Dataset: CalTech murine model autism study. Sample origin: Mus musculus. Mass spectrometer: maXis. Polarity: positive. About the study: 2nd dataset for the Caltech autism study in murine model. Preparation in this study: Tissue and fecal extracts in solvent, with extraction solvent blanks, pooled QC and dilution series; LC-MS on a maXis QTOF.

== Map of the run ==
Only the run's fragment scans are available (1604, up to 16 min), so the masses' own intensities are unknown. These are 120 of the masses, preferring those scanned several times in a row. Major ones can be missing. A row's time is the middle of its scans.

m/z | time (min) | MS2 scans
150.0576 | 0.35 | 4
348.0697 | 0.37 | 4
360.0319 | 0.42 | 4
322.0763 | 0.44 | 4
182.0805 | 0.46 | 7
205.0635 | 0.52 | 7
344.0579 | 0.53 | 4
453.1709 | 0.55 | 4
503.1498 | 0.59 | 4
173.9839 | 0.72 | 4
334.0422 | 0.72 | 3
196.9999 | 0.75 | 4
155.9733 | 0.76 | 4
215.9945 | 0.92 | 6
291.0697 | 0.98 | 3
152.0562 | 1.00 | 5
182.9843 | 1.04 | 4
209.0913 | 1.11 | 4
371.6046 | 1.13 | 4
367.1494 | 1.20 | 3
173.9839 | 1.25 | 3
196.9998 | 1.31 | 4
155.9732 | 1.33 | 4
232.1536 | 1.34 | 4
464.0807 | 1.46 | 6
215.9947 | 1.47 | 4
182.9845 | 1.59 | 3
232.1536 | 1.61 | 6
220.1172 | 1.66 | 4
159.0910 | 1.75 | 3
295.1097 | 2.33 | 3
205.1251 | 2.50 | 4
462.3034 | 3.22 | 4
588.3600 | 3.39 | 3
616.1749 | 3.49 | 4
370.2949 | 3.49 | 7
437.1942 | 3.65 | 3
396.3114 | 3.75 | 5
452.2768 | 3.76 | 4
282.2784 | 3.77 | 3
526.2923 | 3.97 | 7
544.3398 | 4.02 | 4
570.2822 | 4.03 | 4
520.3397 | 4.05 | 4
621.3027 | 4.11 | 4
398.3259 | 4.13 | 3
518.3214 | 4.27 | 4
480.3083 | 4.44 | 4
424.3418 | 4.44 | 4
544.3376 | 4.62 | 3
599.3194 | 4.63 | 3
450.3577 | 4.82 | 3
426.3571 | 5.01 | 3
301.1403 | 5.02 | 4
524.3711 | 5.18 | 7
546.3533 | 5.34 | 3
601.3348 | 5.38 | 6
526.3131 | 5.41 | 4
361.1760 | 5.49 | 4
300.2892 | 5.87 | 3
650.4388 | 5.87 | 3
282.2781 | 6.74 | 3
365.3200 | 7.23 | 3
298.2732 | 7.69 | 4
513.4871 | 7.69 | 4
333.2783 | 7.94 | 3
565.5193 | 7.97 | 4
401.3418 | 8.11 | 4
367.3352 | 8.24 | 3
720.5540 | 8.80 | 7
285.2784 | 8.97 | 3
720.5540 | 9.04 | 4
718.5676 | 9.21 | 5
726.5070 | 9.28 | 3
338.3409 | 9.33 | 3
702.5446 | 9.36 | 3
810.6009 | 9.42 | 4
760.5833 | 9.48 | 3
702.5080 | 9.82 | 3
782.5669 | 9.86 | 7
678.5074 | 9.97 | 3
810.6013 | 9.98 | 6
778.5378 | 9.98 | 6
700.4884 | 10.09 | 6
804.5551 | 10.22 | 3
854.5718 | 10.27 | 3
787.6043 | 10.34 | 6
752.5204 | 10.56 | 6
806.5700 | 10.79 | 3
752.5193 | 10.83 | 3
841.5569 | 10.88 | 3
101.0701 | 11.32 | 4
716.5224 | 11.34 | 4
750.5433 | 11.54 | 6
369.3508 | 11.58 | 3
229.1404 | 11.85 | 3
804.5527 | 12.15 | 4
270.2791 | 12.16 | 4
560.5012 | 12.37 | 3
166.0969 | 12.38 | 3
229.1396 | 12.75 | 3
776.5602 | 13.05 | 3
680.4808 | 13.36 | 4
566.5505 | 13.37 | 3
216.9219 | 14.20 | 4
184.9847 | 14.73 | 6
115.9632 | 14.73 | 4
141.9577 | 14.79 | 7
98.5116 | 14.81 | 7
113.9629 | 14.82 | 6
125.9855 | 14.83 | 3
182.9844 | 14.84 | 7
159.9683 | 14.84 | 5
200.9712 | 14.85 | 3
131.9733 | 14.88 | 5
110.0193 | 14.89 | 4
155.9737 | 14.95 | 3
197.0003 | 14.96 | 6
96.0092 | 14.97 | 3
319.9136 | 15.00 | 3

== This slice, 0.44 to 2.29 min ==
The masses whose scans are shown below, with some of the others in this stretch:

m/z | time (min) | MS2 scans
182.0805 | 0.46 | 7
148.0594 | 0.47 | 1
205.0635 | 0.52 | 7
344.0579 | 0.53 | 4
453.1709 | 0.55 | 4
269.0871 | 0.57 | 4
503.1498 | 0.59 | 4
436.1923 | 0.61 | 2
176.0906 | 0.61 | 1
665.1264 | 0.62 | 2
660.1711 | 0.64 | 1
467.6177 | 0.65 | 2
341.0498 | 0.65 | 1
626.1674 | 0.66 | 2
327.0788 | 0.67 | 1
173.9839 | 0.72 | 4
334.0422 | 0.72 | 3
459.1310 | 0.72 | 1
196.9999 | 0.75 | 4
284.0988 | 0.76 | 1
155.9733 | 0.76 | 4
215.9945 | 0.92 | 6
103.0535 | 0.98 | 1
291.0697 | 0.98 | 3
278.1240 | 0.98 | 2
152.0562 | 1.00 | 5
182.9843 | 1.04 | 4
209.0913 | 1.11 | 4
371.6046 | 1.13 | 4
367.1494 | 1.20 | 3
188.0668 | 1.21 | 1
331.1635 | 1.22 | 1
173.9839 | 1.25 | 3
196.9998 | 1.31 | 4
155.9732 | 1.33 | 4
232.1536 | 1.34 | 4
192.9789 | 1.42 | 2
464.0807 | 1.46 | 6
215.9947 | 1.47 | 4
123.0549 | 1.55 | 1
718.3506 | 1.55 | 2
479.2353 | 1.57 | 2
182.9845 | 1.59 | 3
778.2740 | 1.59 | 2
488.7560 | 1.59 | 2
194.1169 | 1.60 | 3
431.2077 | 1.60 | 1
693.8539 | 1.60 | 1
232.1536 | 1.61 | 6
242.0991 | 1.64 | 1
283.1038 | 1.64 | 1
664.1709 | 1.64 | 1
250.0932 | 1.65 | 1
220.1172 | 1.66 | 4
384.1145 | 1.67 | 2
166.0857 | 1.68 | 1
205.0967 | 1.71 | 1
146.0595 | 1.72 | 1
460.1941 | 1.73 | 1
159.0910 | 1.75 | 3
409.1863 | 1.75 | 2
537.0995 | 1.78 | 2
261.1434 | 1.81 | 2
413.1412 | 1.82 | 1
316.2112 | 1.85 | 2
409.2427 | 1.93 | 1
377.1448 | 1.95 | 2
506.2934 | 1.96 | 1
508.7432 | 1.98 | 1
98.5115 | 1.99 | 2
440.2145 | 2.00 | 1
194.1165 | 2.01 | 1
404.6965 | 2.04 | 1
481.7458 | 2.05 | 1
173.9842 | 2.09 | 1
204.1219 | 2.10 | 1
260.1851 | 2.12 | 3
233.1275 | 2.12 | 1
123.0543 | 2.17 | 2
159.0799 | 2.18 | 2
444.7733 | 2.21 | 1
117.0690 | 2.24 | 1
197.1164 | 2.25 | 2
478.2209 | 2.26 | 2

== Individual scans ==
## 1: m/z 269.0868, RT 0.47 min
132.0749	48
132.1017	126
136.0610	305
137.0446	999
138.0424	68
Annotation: Likely Inosine, O=c1nc[nH]c2c1ncn2C1OC(CO)C(O)C1O (C10H12N4O5, [M+H]+). Estimated probability 0.86. Likely class: Purine nucleosides.
Assigned peaks:
m/z 137.0446 C5H5N4O+ (*n1cnc2c(=O)nc[nH]c21)
Candidates for C10H12N4O5 [M+H]+, with the chance of each:
Inosine, O=c1nc[nH]c2c1ncn2C1OC(CO)C(O)C1O 86%
none of these 14%

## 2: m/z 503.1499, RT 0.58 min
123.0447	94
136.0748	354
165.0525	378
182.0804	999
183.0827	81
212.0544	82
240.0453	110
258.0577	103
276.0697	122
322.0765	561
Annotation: Ion formula probably C20H27N2O13+. Estimated probability 0.58.
Assigned peaks:
m/z 136.0748 C8H10NO+
m/z 182.0804 C9H12NO3+
m/z 212.0544 C9H10NO5+
m/z 276.0697 C10H14NO8+
m/z 322.0765 C11H16NO10+
Candidates for C20H26N2O13 [M+H]+, with the chance of each:
O=C(O)CCC(NC(=O)C(O)C(O)C(O)C(O)C(=O)O)C(=O)NC(Cc1ccc(O)cc1)C(=O)O (in silico) 13%
none of these 87%

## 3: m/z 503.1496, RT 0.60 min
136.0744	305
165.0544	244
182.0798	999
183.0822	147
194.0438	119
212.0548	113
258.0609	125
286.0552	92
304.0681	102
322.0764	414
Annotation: Ion formula probably C20H27N2O13+. Estimated probability 0.58.
Assigned peaks:
m/z 136.0744 C8H10NO+
m/z 165.0544 C9H9O3+
m/z 182.0798 C9H12NO3+
m/z 194.0438 C9H8NO4+
m/z 212.0548 C9H10NO5+
m/z 258.0609 C10H12NO7+
m/z 286.0552 C11H12NO8+
m/z 304.0681 C14H12N2O6+•
m/z 322.0764 C11H16NO10+
Candidates for C20H26N2O13 [M+H]+, with the chance of each:
O=C(O)CCC(NC(=O)C(O)C(O)C(O)C(O)C(=O)O)C(=O)NC(Cc1ccc(O)cc1)C(=O)O (in silico) 13%
none of these 87%

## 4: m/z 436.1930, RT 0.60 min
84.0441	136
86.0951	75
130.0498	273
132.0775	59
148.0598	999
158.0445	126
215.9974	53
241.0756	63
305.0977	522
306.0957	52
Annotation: By mass alone: 130.0498 C5H8NO3+, 86.0951 C5H12N+, 84.0441 C4H6NO+.

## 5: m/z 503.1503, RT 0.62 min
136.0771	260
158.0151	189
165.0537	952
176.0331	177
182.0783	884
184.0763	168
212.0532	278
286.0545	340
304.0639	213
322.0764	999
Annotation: Unknown.

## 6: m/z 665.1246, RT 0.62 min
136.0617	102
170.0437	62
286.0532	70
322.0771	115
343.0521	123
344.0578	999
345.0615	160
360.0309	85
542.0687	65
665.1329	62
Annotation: Tentative formulas, best first: C31H25N2O15+ 0.11.

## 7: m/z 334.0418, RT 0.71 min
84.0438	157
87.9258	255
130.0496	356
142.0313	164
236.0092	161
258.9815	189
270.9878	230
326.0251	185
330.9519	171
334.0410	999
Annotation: By mass alone: 130.0496 C5H8NO3+, 84.0438 C4H6NO+. Possible markers: 84.0438 (glutamate or glutamine fragment).

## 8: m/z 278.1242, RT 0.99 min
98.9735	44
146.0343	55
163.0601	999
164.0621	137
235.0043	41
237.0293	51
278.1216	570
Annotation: Tentatively Queuine, Nc1nc2[nH]cc(CNC3C=CC(O)C3O)c2c(=O)[nH]1 (C12H15N5O3, [M+H]+). Estimated probability 0.56. Likely class: Pyrrolopyrimidines.
Assigned peaks:
m/z 146.0343 C7H4N3O+
m/z 163.0601 C7H7N4O+
m/z 278.1216 C12H16N5O3+ precursor
Candidates for C12H15N5O3 [M+H]+, with the chance of each:
Queuine, Nc1nc2[nH]cc(CNC3C=CC(O)C3O)c2c(=O)[nH]1 56%
none of these 44%

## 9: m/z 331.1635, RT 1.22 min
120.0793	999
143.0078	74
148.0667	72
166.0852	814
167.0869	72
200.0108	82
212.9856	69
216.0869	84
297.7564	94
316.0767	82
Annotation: The ion is C18H23N2O4+. Estimated probability 0.95. Likely class: Carboxylic acids and derivatives.
Assigned peaks:
m/z 120.0793 C8H10N+
m/z 143.0078 C4H3N2O4+
m/z 166.0852 C9H12NO2+

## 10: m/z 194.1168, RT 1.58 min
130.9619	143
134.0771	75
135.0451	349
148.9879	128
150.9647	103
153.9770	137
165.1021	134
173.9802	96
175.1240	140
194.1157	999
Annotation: Ion formula probably C11H16NO2+. A better scan would help confirm this.

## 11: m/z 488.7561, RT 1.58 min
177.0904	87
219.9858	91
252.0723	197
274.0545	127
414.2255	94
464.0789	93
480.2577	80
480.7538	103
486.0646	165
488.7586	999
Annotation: Unassigned.

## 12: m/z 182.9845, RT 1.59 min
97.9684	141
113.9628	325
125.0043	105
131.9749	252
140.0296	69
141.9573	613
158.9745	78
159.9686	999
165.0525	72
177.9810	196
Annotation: Likely inorganic or metal-containing ion. Estimated probability 0.80.

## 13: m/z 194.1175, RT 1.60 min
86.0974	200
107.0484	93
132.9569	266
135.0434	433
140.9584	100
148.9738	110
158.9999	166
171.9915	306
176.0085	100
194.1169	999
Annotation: Ion formula probably C11H16NO2+.

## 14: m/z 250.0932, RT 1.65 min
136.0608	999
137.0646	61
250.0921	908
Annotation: The ion is C10H12N5O3+. Estimated probability 1.00.
Assigned peaks:
m/z 136.0608 C5H6N5+
m/z 250.0921 C10H12N5O3+ precursor

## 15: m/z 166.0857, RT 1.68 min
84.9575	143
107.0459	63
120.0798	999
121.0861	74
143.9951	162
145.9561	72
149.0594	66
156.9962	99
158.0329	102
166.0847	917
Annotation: The ion is C9H12NO2+. Estimated probability 1.00.
Assigned peaks:
m/z 120.0798 C8H10N+
m/z 149.0594 C9H9O2+
m/z 166.0847 C9H12NO2+ precursor
Candidates, with the chance of each:
Cinnamic acid, O=C(O)C=Cc1ccccc1 as [M+NH4]+ 23%
Phenylalanine, NC(Cc1ccccc1)C(=O)O as [M+H]+ 5%
none of these 72%

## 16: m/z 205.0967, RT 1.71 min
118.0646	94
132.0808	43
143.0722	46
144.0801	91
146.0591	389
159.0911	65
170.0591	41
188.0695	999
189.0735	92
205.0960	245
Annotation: Putatively Tryptophan (C11H12N2O2, [M+H]+): NC(Cc1c[nH]c2ccccc12)C(=O)O The spectrum does not separate it from O=C(O)CNCc1c[nH]c2ccccc12. Compound class: Organoheterocyclic compounds > Indoles and derivatives.
Assigned peaks:
m/z 118.0646 C8H8N+
m/z 132.0808 C9H10N+
m/z 144.0801 C10H10N+
m/z 146.0591 C9H8NO+
m/z 159.0911 C10H11N2+
m/z 170.0591 C11H8NO+
m/z 188.0695 C11H10NO2+
m/z 205.0960 C11H13N2O2+ precursor

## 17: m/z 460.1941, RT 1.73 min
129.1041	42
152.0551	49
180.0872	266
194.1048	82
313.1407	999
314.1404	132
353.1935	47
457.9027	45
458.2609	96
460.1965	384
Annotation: 5-methyltetrahydrofolic acid, CN1c2c(nc(N)[nH]c2=O)NCC1CNc1ccc(C(=O)NC(CCC(=O)O)C(=O)O)cc1 or a close isomer (C20H25N7O6, [M+H]+). Estimated probability 0.93. Likely class: Pteridines and derivatives.
Assigned peaks:
m/z 180.0872 C7H10N5O+
m/z 314.1404 C19H16N5+
m/z 460.1965 C20H26N7O6+ precursor
Candidates for C20H25N7O6 [M+H]+, with the chance of each:
5-methyltetrahydrofolic acid, CN1c2c(nc(N)[nH]c2=O)NCC1CNc1ccc(C(=O)NC(CCC(=O)O)C(=O)O)cc1 45%
none of these 55%

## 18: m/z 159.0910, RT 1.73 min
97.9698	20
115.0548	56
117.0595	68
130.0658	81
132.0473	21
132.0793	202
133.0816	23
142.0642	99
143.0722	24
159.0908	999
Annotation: Likely formula C10H10N2 ([M+H]+, ion C10H11N2+). Estimated probability 0.87. Likely class: Indoles and derivatives. A better scan would help confirm this.
Assigned peaks:
m/z 132.0793 C9H10N+
m/z 142.0642 C10H8N+
m/z 143.0722 C10H9N+•
m/z 159.0908 C10H11N2+ precursor
Candidates for C10H10N2 [M+H]+, with the chance of each:
1,2,3,4-tetrahydropyrrolo[2,3-b]indole, c1ccc2c3c([nH]c2c1)NCC3 35%
3-(aziridin-2-yl)-1H-indole, c1ccc2c(C3CN3)c[nH]c2c1 9%
2-(1H-indol-3-yl)ethanimine, N=CCc1c[nH]c2ccccc12 6%
none of these 50%

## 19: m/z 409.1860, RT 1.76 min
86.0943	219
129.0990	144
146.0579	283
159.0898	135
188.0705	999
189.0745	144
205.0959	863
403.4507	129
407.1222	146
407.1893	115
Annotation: Appears at about the same time as scan 16, and the two masses fit one molecule, C11H12N2O2, as [M+H]+ there and [2M+H]+ here. That would make the ion C22H25N4O4+.
Assigned peaks:
m/z 146.0579 C7H6N4+•
m/z 188.0705 C11H10NO2+
m/z 205.0959 C11H13N2O2+

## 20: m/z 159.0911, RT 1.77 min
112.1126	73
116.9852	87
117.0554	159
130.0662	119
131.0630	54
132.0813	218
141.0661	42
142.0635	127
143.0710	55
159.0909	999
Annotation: Likely formula C10H10N2 ([M+H]+, ion C10H11N2+).

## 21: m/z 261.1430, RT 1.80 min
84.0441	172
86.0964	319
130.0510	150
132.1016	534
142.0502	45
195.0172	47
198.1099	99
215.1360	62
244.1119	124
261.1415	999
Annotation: Likely formula C11H20N2O5 ([M+H]+, ion C11H21N2O5+). Estimated probability 0.96. Likely class: Carboxylic acids and derivatives.
Assigned peaks:
m/z 84.0441 C4H6NO+
m/z 86.0964 C5H12N+
m/z 130.0510 C8H6N2+•
m/z 132.1016 C6H14NO2+
m/z 142.0502 C6H8NO3+
m/z 261.1415 C11H21N2O5+ precursor

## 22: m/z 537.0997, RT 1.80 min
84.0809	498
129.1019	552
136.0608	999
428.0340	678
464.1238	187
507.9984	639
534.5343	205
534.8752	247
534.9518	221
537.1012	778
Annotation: By mass alone: 129.1019 C6H13N2O+, 84.0809 C5H10N+. Possible markers: 84.0809 (lysine or pipecolate immonium).

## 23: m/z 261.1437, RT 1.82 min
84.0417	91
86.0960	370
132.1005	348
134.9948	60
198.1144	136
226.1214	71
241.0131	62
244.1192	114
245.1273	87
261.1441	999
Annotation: Likely formula C11H20N2O5 ([M+H]+, ion C11H21N2O5+).

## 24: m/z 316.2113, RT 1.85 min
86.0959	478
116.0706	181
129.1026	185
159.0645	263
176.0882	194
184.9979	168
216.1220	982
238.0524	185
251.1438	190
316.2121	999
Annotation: Likely formula C16H29NO5 ([M+H]+, ion C16H30NO5+).

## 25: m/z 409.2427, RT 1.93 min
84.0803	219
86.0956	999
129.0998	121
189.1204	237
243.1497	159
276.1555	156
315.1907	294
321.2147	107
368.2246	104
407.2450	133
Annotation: By mass alone: 86.0956 C5H12N+, 84.0803 C5H10N+. Possible markers: 86.0956 (leucine or isoleucine immonium), 84.0803 (lysine or pipecolate immonium).

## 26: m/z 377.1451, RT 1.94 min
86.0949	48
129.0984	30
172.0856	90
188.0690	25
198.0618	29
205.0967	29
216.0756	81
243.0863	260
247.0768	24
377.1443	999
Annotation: Tentatively Riboflavin, Cc1cc2nc3c(=O)[nH]c(=O)nc-3n(CC(O)C(O)C(O)CO)c2cc1C (C17H20N4O6, [M+H]+). Estimated probability 0.56. Likely class: Pteridines and derivatives.
Assigned peaks:
m/z 172.0856 C10H10N3+
m/z 188.0690 C11H10NO2+
m/z 198.0618 C8H10N2O4+•
m/z 205.0967 C11H13N2O2+
m/z 216.0756 C11H10N3O2+
m/z 377.1443 C17H21N4O6+ precursor
Candidates for C17H20N4O6 [M+H]+, with the chance of each:
Riboflavin, Cc1cc2nc3c(=O)[nH]c(=O)nc-3n(CC(O)C(O)C(O)CO)c2cc1C 56%
Cc1ccc2c(nc3c(=O)[nH]c(=O)nc-3n2CC(O)C(O)C(O)CO)c1C 10%
Cc1cc2nc3c(=O)n(O)c(=O)nc-3n(CC(O)C(O)CCO)c2cc1C (in silico) 3%
none of these 31%

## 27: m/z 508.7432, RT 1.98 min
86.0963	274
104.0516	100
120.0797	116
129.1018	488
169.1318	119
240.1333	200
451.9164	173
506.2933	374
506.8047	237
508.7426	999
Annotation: By mass alone: 120.0797 C8H10N+, 86.0963 C5H12N+. Possible markers: 120.0797 (phenylalanine immonium), 86.0963 (leucine or isoleucine immonium).

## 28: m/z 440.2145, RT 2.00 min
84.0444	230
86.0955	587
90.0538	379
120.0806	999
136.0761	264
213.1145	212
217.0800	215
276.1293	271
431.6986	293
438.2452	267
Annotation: By mass alone: 120.0806 C8H10N+, 90.0538 C3H8NO2+, 86.0955 C5H12N+, 84.0444 C4H6NO+. Possible markers: 120.0806 (phenylalanine immonium), 86.0955 (leucine or isoleucine immonium), 84.0444 (glutamate or glutamine fragment).

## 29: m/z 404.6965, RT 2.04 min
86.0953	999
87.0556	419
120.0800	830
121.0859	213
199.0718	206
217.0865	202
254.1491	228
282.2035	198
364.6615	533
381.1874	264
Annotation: By mass alone: 120.0800 C8H10N+, 87.0556 C3H7N2O+, 86.0953 C5H12N+. Possible markers: 120.0800 (phenylalanine immonium), 86.0953 (leucine or isoleucine immonium).

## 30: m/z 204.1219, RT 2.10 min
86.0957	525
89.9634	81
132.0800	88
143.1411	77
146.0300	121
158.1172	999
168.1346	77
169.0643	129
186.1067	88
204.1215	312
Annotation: The ion is C9H18NO4+. Estimated probability 0.90. Likely class: Carboxylic acids and derivatives. A better scan would help confirm this.
Assigned peaks:
m/z 86.0957 C5H12N+
m/z 132.0800 C9H10N+
m/z 158.1172 C8H16NO2+
m/z 204.1215 C9H18NO4+ precursor

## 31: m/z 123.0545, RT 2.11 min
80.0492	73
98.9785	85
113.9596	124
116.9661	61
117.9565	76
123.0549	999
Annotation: Ion formula probably C6H7N2O+. A better scan would help confirm this.

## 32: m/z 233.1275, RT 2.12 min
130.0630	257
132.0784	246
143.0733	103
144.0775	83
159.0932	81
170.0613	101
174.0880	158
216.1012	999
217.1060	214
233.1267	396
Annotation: [M+H]+ of C13H16N2O2; a weak lead is Tryptophan ethyl ester, CCOC(=O)C(N)Cc1c[nH]c2ccccc12 or something close to it. A better scan would help confirm this. Estimated probability 0.52.
Assigned peaks:
m/z 143.0733 C10H9N+•
m/z 216.1012 C13H14NO2+
m/z 233.1267 C13H17N2O2+ precursor
Candidates for C13H16N2O2 [M+H]+, with the chance of each:
Tryptophan ethyl ester, CCOC(=O)C(N)Cc1c[nH]c2ccccc12 12%
ethyl 2-amino-3-(1H-indol-4-yl)propanoate, CCOC(=O)C(N)Cc1cccc2[nH]ccc12 4%
none of these 84%

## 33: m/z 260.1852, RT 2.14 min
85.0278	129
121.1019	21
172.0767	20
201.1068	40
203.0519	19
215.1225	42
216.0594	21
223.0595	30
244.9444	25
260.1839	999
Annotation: The ion is C13H26NO4+.

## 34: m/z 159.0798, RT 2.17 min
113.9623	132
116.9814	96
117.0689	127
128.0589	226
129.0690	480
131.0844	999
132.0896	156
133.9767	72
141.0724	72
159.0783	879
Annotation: The ion is C11H11O+. A better scan would help confirm this. Estimated probability 0.97.
Assigned peaks:
m/z 117.0689 C9H9+
m/z 129.0690 C10H9+
m/z 131.0844 C10H11+
m/z 159.0783 C11H11O+ precursor

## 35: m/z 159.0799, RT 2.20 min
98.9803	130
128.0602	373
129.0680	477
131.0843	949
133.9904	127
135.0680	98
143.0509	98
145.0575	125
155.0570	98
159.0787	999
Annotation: The ion is C11H11O+. A better scan would help confirm this.

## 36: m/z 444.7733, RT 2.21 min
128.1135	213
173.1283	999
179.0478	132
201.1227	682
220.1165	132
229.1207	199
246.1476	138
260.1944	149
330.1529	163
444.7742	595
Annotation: Unknown.

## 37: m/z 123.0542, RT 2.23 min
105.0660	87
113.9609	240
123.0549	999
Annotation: Ion formula probably C6H7N2O+. A better scan would help confirm this.

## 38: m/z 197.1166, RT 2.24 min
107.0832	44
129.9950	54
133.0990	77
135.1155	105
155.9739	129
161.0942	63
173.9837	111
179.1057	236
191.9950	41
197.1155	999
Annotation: The ion is C11H17O3+. A better scan would help confirm this.

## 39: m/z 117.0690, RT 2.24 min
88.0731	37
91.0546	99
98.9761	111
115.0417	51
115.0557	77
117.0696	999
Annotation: Ion formula probably C9H9+. A better scan would help confirm this.

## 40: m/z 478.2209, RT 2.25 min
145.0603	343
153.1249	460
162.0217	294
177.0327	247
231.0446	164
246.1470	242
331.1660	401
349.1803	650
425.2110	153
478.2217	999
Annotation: No confident match or formula.

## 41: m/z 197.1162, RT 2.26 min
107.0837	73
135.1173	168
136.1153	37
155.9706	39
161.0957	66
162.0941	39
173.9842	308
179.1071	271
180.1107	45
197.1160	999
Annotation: The ion is C11H17O3+. A better scan would help confirm this.

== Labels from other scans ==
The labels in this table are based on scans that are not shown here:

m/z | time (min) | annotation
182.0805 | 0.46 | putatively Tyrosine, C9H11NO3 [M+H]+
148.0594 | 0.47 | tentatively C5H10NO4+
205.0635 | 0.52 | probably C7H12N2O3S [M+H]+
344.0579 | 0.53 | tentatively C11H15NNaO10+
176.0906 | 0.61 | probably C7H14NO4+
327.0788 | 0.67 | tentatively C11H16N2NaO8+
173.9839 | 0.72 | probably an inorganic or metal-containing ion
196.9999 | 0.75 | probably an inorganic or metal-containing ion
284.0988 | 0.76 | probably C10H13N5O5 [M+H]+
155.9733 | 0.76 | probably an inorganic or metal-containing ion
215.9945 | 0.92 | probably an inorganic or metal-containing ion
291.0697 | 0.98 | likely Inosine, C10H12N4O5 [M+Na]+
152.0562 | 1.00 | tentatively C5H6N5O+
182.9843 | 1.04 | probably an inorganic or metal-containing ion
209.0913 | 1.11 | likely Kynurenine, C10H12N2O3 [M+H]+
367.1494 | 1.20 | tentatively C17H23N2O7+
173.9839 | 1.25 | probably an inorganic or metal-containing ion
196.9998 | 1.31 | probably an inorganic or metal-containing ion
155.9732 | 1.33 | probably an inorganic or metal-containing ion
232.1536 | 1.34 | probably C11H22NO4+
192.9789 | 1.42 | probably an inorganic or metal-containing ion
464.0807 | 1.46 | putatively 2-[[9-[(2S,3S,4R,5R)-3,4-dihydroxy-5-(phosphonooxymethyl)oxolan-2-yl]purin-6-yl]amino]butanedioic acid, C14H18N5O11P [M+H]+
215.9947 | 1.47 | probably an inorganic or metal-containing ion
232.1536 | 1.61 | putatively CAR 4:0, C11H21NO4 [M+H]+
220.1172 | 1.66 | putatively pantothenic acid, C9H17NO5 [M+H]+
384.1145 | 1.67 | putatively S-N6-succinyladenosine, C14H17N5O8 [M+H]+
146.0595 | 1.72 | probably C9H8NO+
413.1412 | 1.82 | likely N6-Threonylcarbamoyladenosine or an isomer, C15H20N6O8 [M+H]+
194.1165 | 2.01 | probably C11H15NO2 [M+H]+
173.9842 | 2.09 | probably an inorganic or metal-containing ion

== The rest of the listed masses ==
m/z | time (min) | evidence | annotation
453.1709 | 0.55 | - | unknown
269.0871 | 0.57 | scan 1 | likely Inosine, C10H12N4O5 [M+H]+
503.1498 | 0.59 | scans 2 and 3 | tentatively C20H27N2O13+
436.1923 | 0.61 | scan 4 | unknown
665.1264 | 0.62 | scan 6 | unknown
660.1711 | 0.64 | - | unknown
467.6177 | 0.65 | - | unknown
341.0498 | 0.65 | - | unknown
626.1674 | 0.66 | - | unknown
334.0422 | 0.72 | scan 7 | unknown
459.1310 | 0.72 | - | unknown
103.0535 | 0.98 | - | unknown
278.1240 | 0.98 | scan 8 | tentatively Queuine, C12H15N5O3 [M+H]+
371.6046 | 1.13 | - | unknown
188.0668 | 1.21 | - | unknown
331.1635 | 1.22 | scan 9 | C18H23N2O4+
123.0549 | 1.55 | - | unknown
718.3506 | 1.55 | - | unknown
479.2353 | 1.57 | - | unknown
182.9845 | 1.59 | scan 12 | probably an inorganic or metal-containing ion
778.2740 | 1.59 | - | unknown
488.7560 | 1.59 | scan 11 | unknown
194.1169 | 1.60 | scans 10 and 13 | tentatively C11H16NO2+
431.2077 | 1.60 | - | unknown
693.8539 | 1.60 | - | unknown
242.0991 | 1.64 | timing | probably [M+Na]+ of the molecule that gives 220.1172 (putatively pantothenic acid)
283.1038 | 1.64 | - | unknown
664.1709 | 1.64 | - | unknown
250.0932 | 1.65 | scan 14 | C10H12N5O3+
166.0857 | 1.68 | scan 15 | C9H12NO2+
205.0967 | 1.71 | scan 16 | putatively Tryptophan or an isomer, C11H12N2O2 [M+H]+
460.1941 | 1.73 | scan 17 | 5-methyltetrahydrofolic acid or an isomer, C20H25N7O6 [M+H]+
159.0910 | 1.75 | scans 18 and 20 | probably C10H10N2 [M+H]+
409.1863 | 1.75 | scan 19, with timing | probably [2M+H]+ of the molecule that gives 205.0967 (putatively Tryptophan or an isomer)
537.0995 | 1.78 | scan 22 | unknown
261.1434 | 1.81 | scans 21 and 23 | probably C11H20N2O5 [M+H]+
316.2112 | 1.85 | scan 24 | probably C16H29NO5 [M+H]+
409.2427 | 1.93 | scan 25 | unknown
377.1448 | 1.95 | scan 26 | tentatively Riboflavin, C17H20N4O6 [M+H]+
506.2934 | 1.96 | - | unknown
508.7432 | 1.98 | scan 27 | unknown
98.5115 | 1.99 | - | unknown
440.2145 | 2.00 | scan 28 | unknown
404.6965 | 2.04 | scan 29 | unknown
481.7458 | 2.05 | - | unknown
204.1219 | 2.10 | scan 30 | probably C9H18NO4+
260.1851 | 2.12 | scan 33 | probably C13H26NO4+
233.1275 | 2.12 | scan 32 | tentatively Tryptophan ethyl ester or an isomer, C13H16N2O2 [M+H]+
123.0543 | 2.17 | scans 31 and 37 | tentatively C6H7N2O+
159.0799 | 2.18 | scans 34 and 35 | probably C11H11O+
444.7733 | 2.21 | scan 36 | unknown
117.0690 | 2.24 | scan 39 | tentatively C9H9+
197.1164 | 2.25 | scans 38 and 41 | probably C11H17O3+
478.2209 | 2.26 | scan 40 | unknown

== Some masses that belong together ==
- At 1.66 min, 2 masses probably come from one molecule, putatively pantothenic acid (C9H17NO5): 220.1172 [M+H]+ and 242.0991 [M+Na]+.
- At 1.71 min, 2 masses probably come from one molecule, putatively Tryptophan or an isomer (C11H12N2O2): 205.0967 [M+H]+ and 409.1863 [2M+H]+.